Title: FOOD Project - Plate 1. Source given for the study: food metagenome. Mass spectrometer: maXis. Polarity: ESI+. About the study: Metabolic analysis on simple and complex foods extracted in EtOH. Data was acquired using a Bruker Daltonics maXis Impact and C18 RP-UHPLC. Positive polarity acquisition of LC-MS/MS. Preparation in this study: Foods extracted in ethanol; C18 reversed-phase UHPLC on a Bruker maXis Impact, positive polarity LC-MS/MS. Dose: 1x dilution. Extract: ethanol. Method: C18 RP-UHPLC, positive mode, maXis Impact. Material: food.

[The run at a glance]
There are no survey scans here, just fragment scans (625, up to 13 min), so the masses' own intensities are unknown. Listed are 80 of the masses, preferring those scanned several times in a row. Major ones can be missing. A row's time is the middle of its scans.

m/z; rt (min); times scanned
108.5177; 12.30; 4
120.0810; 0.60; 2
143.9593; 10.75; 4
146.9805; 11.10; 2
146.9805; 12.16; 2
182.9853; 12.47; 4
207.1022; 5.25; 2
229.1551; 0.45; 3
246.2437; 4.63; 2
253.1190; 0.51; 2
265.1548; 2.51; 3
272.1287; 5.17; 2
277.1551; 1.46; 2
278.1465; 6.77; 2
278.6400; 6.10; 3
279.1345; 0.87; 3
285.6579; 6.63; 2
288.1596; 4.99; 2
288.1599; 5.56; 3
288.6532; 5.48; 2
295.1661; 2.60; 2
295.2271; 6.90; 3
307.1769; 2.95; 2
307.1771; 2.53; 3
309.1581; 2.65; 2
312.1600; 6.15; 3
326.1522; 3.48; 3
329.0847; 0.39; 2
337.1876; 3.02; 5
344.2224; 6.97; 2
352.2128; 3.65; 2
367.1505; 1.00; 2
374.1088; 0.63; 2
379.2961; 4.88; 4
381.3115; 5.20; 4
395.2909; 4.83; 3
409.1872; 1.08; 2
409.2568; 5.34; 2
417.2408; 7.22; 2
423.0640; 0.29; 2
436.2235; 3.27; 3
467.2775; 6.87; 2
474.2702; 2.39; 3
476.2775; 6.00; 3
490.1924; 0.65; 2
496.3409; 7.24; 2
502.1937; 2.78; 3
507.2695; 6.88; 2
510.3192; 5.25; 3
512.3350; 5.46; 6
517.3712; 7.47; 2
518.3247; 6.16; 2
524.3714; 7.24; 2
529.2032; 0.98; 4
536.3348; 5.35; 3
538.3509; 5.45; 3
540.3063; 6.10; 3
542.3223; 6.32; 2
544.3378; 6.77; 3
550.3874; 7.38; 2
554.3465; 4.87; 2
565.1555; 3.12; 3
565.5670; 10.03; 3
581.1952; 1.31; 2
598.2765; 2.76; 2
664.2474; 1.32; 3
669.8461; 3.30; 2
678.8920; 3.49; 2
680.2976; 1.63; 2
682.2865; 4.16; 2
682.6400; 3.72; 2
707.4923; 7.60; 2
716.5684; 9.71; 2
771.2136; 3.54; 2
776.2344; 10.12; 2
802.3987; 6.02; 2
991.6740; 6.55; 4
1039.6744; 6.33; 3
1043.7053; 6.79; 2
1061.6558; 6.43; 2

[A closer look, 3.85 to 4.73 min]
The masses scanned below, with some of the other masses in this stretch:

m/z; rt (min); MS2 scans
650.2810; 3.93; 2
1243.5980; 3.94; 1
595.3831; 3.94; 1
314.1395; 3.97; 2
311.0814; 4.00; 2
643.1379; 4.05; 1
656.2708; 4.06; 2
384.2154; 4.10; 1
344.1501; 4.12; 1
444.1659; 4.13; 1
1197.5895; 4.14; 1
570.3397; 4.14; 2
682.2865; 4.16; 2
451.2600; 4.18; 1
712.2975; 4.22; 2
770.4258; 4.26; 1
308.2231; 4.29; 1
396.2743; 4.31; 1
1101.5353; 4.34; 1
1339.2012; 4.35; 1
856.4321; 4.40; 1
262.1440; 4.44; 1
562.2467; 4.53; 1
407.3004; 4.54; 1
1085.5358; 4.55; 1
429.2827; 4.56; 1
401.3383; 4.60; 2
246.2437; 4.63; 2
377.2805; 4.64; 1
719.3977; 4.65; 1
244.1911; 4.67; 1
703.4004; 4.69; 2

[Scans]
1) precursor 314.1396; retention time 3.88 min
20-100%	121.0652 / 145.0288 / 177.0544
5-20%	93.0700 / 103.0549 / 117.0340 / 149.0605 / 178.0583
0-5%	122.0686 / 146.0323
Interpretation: feruloyltyramine, C18H19NO4, [M+H]+, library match (level 2). SMILES c1(C=CC(=O)NCCc2ccc(O)cc2)ccc(O)c(OC)c1.
Peak formulas, by exact mass:
  m/z 93.0700 C7H9+
  m/z 103.0549 C8H7+
  m/z 117.0340 C8H5O+
  m/z 121.0652 C8H9O+ (piece *CCc1ccc(O)cc1)
  m/z 145.0288 C9H5O2+
  m/z 149.0605 C9H9O2+ (piece *C=Cc1ccc(O)c(OC)c1)
  m/z 177.0544 C10H9O3+ feruloyl acylium

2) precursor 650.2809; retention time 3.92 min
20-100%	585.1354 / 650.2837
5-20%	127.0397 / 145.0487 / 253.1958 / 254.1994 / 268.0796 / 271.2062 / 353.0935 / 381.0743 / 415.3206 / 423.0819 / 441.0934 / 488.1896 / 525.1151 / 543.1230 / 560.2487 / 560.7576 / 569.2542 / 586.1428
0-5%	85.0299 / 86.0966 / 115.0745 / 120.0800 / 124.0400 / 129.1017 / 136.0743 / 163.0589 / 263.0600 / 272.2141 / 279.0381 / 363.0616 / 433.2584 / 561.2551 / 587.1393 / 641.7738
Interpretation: Low-mass fragments fit 127.0397 C6H7O3+, 124.0400 C6H6NO2+, 86.0966 C5H12N+.

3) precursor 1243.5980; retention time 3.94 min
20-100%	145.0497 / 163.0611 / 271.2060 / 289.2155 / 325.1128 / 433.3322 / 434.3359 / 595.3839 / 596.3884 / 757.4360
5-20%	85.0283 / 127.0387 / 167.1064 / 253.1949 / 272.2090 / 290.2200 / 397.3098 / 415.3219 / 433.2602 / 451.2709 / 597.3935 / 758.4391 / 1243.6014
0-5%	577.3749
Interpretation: The ion is C57H95O29+. (p = 0.99).
Peak formulas, by exact mass:
  m/z 85.0283 C4H5O2+
  m/z 127.0387 C6H7O3+
  m/z 145.0497 C6H9O4+
  m/z 163.0611 C6H11O5+
  m/z 167.1064 C10H15O2+
  m/z 253.1949 C19H25+
  m/z 271.2060 C19H27O+
  m/z 289.2155 C19H29O2+
  m/z 325.1128 C12H21O10+
  m/z 397.3098 C27H41O2+
  m/z 415.3219 C27H43O3+
  m/z 433.2602 C25H37O6+
  m/z 433.3322 C27H45O4+
  m/z 451.2709 C25H39O7+
  m/z 757.4360 C39H65O14+
  m/z 1243.6014 precursor

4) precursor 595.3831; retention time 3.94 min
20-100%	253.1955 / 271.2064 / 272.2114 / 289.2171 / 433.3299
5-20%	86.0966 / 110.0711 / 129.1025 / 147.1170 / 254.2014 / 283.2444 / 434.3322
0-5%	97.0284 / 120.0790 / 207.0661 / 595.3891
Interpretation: Ion C33H55O9+, likely [M+H]+ of C33H54O9; structure open. (p = 0.86).
Peak formulas, by exact mass:
  m/z 97.0284 C5H5O2+
  m/z 147.1170 C11H15+
  m/z 207.0661 C11H11O4+
  m/z 253.1955 C19H25+
  m/z 271.2064 C19H27O+
  m/z 289.2171 C19H29O2+
  m/z 595.3891 precursor

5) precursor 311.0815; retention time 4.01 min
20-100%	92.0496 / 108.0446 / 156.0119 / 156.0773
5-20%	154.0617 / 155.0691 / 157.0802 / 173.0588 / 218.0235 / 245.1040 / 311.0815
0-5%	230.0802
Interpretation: [M+H]+ of C12H14N4O4S, probably Sulfadimethoxine, COc1cc(NS(=O)(=O)c2ccc(N)cc2)nc(OC)n1. (p = 0.79). Class: Benzene and substituted derivatives.
Chance of each structure for C12H14N4O4S [M+H]+:
  Sulfadimethoxine, COc1cc(NS(=O)(=O)c2ccc(N)cc2)nc(OC)n1 (0.79)
  sulphamoprine, COc1cc(OC)nc(NS(=O)(=O)c2ccc(N)cc2)n1 (0.09)
  Sulfadoxine, COc1ncnc(NS(=O)(=O)c2ccc(N)cc2)c1OC (0.05)
  none of these (0.07)
Peak formulas, by exact mass:
  m/z 92.0496 C6H6N+ (piece *c1ccc(N)cc1)
  m/z 108.0446 C6H6NO+
  m/z 154.0617 C6H8N3O2+ (piece *Nc1cc(OC)nc(OC)n1)
  m/z 156.0119 C6H6NO2S+ (piece *S(=O)(=O)c1ccc(N)cc1)
  m/z 156.0773 C6H10N3O2+ (piece *Nc1cc(OC)nc(OC)n1)
  m/z 218.0235 C6H8N3O4S+ (piece *S(=O)(=O)Nc1cc(OC)nc(OC)n1)
  m/z 245.1040 C12H13N4O2+ (H2O2S lost)
  m/z 311.0815 precursor

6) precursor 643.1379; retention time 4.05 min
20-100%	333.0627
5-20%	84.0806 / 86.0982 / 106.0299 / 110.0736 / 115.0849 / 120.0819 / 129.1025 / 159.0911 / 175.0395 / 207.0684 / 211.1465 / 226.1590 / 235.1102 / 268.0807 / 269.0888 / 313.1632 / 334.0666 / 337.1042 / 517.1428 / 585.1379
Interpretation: Comes out with scan 5, and together they fit one molecule, C12H14N4O4S, as [M+H]+ there and [2M+Na]+ here. The ion is then C24H28N8NaO8S2+.
Peak formulas, by exact mass:
  m/z 84.0806 C5H10N+
  m/z 106.0299 C6H4NO+
  m/z 120.0819 C8H10N+
  m/z 129.1025 C6H13N2O+
  m/z 159.0911 C10H11N2+
  m/z 226.1590 C16H20N+
  m/z 235.1102 C15H16NaO+

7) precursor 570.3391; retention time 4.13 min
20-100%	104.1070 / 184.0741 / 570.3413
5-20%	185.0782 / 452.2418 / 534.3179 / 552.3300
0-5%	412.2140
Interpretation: Tentatively the lipid LPC 18:1;O3 (C26H52NO10P, [M+H]+). (p = 0.92).
Peak formulas, by exact mass:
  m/z 104.1070 C5H14NO+
  m/z 184.0741 C5H15NO4P+
  m/z 452.2418 C20H39NO8P+
  m/z 534.3179 C26H49NO8P+ (2 H2O lost)
  m/z 552.3300 C26H51NO9P+ (H2O lost)

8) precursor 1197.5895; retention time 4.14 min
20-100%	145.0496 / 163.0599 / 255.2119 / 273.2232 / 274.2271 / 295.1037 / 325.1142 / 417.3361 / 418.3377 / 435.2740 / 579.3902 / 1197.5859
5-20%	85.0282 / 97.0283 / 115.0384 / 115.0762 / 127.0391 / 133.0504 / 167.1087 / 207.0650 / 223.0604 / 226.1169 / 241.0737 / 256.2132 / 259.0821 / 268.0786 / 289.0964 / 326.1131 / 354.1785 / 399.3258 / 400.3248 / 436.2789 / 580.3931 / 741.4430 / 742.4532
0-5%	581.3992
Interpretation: The ion is C56H93O27+. (p = 0.98).
Peak formulas, by exact mass:
  m/z 85.0282 C4H5O2+
  m/z 97.0283 C5H5O2+
  m/z 115.0384 C5H7O3+
  m/z 115.0762 C6H11O2+
  m/z 127.0391 C6H7O3+
  m/z 133.0504 C5H9O4+
  m/z 145.0496 C6H9O4+
  m/z 163.0599 C6H11O5+
  m/z 207.0650 C11H11O4+
  m/z 223.0604 C11H11O5+
  m/z 255.2119 C19H27+
  m/z 259.0821 C11H15O7+
  m/z 295.1037 C11H19O9+
  m/z 325.1142 C12H21O10+
  m/z 399.3258 C27H43O2+
  m/z 417.3361 C27H45O3+
  m/z 435.2740 C25H39O6+
  m/z 741.4430 C39H65O13+
  m/z 1197.5859 precursor

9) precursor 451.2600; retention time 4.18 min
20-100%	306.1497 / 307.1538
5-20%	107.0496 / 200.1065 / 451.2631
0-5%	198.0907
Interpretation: Best ion formula, uncertain: C27H35N2O4+. (p = 0.70).
Peak formulas, by exact mass:
  m/z 107.0496 C7H7O+
  m/z 200.1065 C13H14NO+
  m/z 306.1497 C20H20NO2+
  m/z 451.2631 precursor

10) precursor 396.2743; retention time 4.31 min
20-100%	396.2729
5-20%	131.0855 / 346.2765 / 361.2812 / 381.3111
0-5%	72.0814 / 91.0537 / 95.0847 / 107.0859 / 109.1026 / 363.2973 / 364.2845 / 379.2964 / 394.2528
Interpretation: Best ion formula, uncertain: C22H38NO5+.

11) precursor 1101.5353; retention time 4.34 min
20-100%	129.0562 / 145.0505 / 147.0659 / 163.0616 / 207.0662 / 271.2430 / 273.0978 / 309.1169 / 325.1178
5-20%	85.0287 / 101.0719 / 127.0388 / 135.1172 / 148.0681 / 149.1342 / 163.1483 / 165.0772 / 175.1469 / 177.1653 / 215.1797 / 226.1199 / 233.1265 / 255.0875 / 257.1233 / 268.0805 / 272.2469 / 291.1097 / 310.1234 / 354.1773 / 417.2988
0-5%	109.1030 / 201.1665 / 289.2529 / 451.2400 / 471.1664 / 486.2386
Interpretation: Ion C50H85O26+, likely [M+H]+ of C50H84O26; structure open. (p = 0.96).
Chance of each structure for C50H84O26 [M+H]+:
  C=CC(C)(CCC=C(C)CCC=C(C)CCC=C(C)COC1OC(COC2OC(C)C(O)C(O)C2O)C(O)C(O)C1OC1OC(CO)C(O)C(O)C1O)OC1OC(CO)C(O)C(O)C1OC1OC(CO)C(O)C(O)C1O (0.20)
  Capsianoside III, C=CC(C)(CCC=C(C)CCC=C(C)CCC=C(C)COC1OC(CO)C(O)C(O)C1OC1OC(COC2OC(C)C(O)C(O)C2O)C(O)C(O)C1O)OC1OC(CO)C(O)C(O)C1OC1OC(CO)C(O)C(O)C1O (0.17)
  C=CC(C)(CCC=C(C)CCC=C(C)CCC=C(C)COC1OC(COC2OC(C)C(O)C(O)C2O)C(O)C(O)C1OC1OC(CO)C(O)C(O)C1O)OC1OC(CO)C(OC2OC(CO)C(O)C(O)C2O)C(O)C1O (0.05)
  C=CC(C)(CCC=C(C)CCC=C(C)C(O)CC=C(C)COC1OC(COC2OC(C)C(O)C(O)C2O)C(OC2OC(C)C(O)C(O)C2O)C(O)C1O)OC1OC(CO)C(O)C(O)C1OC1OC(CO)C(O)C(O)C1O (0.04)
  none of these (0.54)
Peak formulas, by exact mass:
  m/z 85.0287 C4H5O2+
  m/z 127.0388 C6H7O3+
  m/z 135.1172 C10H15+
  m/z 145.0505 C6H9O4+
  m/z 147.0659 C6H11O4+
  m/z 163.1483 C12H19+
  m/z 207.0662 C11H11O4+
  m/z 215.1797 C16H23+
  m/z 226.1199 C12H18O4+•
  m/z 255.0875 C12H15O6+
  m/z 257.1233 C9H21O8+
  m/z 271.2430 C20H31+
  m/z 273.0978 C12H17O7+
  m/z 289.2529 C20H33O+
  m/z 417.2988 C26H41O4+
  m/z 471.1664 C25H27O9+

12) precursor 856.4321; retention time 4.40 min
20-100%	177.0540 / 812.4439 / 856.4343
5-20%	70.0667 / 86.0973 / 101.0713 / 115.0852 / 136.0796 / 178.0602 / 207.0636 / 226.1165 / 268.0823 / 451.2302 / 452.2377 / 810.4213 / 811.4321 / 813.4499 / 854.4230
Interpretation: Losses from the precursor: CO2 to 812.4439. Low-mass fragments fit 101.0713 C4H9N2O+, 86.0973 C5H12N+.

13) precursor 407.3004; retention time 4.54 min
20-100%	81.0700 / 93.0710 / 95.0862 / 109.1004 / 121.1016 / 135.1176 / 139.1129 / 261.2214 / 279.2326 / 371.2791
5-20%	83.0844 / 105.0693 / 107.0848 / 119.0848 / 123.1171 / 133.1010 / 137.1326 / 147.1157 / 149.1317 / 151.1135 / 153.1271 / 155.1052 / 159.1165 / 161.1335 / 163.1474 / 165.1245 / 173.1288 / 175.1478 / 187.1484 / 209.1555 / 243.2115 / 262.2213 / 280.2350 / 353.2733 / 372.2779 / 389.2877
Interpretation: Tentatively the lipid MG 18:0;O3 (C21H42O7, [M+H]+). (p = 0.50).
Peak formulas, by exact mass:
  m/z 81.0700 C6H9+
  m/z 93.0710 C7H9+
  m/z 95.0862 C7H11+
  m/z 105.0693 C8H9+
  m/z 107.0848 C8H11+
  m/z 119.0848 C9H11+
  m/z 121.1016 C9H13+
  m/z 123.1171 C9H15+
  m/z 133.1010 C10H13+
  m/z 135.1176 C10H15+
  m/z 137.1326 C10H17+
  m/z 139.1129 C9H15O+
  m/z 153.1271 C10H17O+
  m/z 159.1165 C12H15+
  m/z 161.1335 C12H17+
  m/z 163.1474 C12H19+
  m/z 175.1478 C13H19+
  m/z 187.1484 C14H19+
  m/z 243.2115 C18H27+
  m/z 261.2214 C18H29O+
  m/z 279.2326 C18H31O2+
  m/z 371.2791 C21H39O5+ (2 H2O lost)

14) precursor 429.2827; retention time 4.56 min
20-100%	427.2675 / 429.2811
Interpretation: Elutes with scan 13, and together they fit one molecule, C21H42O7, as [M+H]+ there and [M+Na]+ here. So this ion is probably C21H42NaO7+.

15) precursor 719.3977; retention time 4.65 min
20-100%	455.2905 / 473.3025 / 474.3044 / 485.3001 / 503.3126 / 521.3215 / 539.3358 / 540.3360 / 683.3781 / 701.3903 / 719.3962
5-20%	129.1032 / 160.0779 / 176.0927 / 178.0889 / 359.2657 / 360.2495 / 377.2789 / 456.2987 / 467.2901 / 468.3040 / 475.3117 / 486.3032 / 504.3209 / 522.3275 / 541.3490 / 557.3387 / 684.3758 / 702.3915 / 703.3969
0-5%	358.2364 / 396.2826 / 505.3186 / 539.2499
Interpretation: Losses from the precursor: 2 H2O to 683.3781, C6H12O6 to 539.3358. Low-mass fragments fit 129.1032 C6H13N2O+. Candidate ion formulas, none certain: C35H55N6O10+, score 0.17.

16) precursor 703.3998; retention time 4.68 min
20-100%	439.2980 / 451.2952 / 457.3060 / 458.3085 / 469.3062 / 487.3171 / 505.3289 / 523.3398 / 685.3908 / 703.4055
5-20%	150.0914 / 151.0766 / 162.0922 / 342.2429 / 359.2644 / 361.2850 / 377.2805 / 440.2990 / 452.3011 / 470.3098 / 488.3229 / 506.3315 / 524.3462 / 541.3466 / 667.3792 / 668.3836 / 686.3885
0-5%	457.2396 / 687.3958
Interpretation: Losses from the precursor: H2O to 685.3908, 2 H2O to 667.3792. Candidate ion formulas, none certain: C38H59N2O8S+, score 0.48.

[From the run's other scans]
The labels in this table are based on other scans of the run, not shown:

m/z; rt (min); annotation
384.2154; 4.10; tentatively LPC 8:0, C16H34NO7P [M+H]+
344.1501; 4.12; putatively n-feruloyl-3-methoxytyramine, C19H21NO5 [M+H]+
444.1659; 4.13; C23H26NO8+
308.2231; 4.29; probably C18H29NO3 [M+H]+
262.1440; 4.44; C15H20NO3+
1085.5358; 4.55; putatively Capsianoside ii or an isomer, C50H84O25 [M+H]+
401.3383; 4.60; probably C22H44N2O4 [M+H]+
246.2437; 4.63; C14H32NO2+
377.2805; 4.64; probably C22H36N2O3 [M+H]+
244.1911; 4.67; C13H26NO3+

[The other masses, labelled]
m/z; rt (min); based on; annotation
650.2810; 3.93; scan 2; unknown
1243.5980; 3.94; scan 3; C57H95O29+
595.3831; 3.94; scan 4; probably C33H54O9 [M+H]+
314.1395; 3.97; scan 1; putatively feruloyltyramine, C18H19NO4 [M+H]+
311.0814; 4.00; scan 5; likely Sulfadimethoxine, C12H14N4O4S [M+H]+, often an added standard
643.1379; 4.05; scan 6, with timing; probably [2M+Na]+ of the molecule that gives 311.0814 (likely Sulfadimethoxine), often an added standard
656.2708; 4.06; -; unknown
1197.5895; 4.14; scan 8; C56H93O27+
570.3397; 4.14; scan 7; tentatively LPC 18:1;O3, C26H52NO10P [M+H]+
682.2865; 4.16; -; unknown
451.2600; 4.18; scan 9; tentatively C27H35N2O4+
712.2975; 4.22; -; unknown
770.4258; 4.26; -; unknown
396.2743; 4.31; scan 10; tentatively C22H38NO5+
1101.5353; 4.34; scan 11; probably C50H84O26 [M+H]+
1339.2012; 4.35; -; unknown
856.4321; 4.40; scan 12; unknown
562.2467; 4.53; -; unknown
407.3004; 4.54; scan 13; tentatively MG 18:0;O3, C21H42O7 [M+H]+
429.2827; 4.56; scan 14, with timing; probably [M+Na]+ of the molecule that gives 407.3004 (tentatively MG 18:0;O3)
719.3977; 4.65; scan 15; unknown
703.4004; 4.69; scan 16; unknown

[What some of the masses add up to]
- At 4.00 min, 2 masses probably come from one molecule, likely Sulfadimethoxine (C12H14N4O4S), often an added standard: 311.0814 [M+H]+ and 643.1379 [2M+Na]+.
- At 4.54 min, 2 masses probably come from one molecule, tentatively MG 18:0;O3 (C21H42O7): 407.3004 [M+H]+ and 429.2827 [M+Na]+.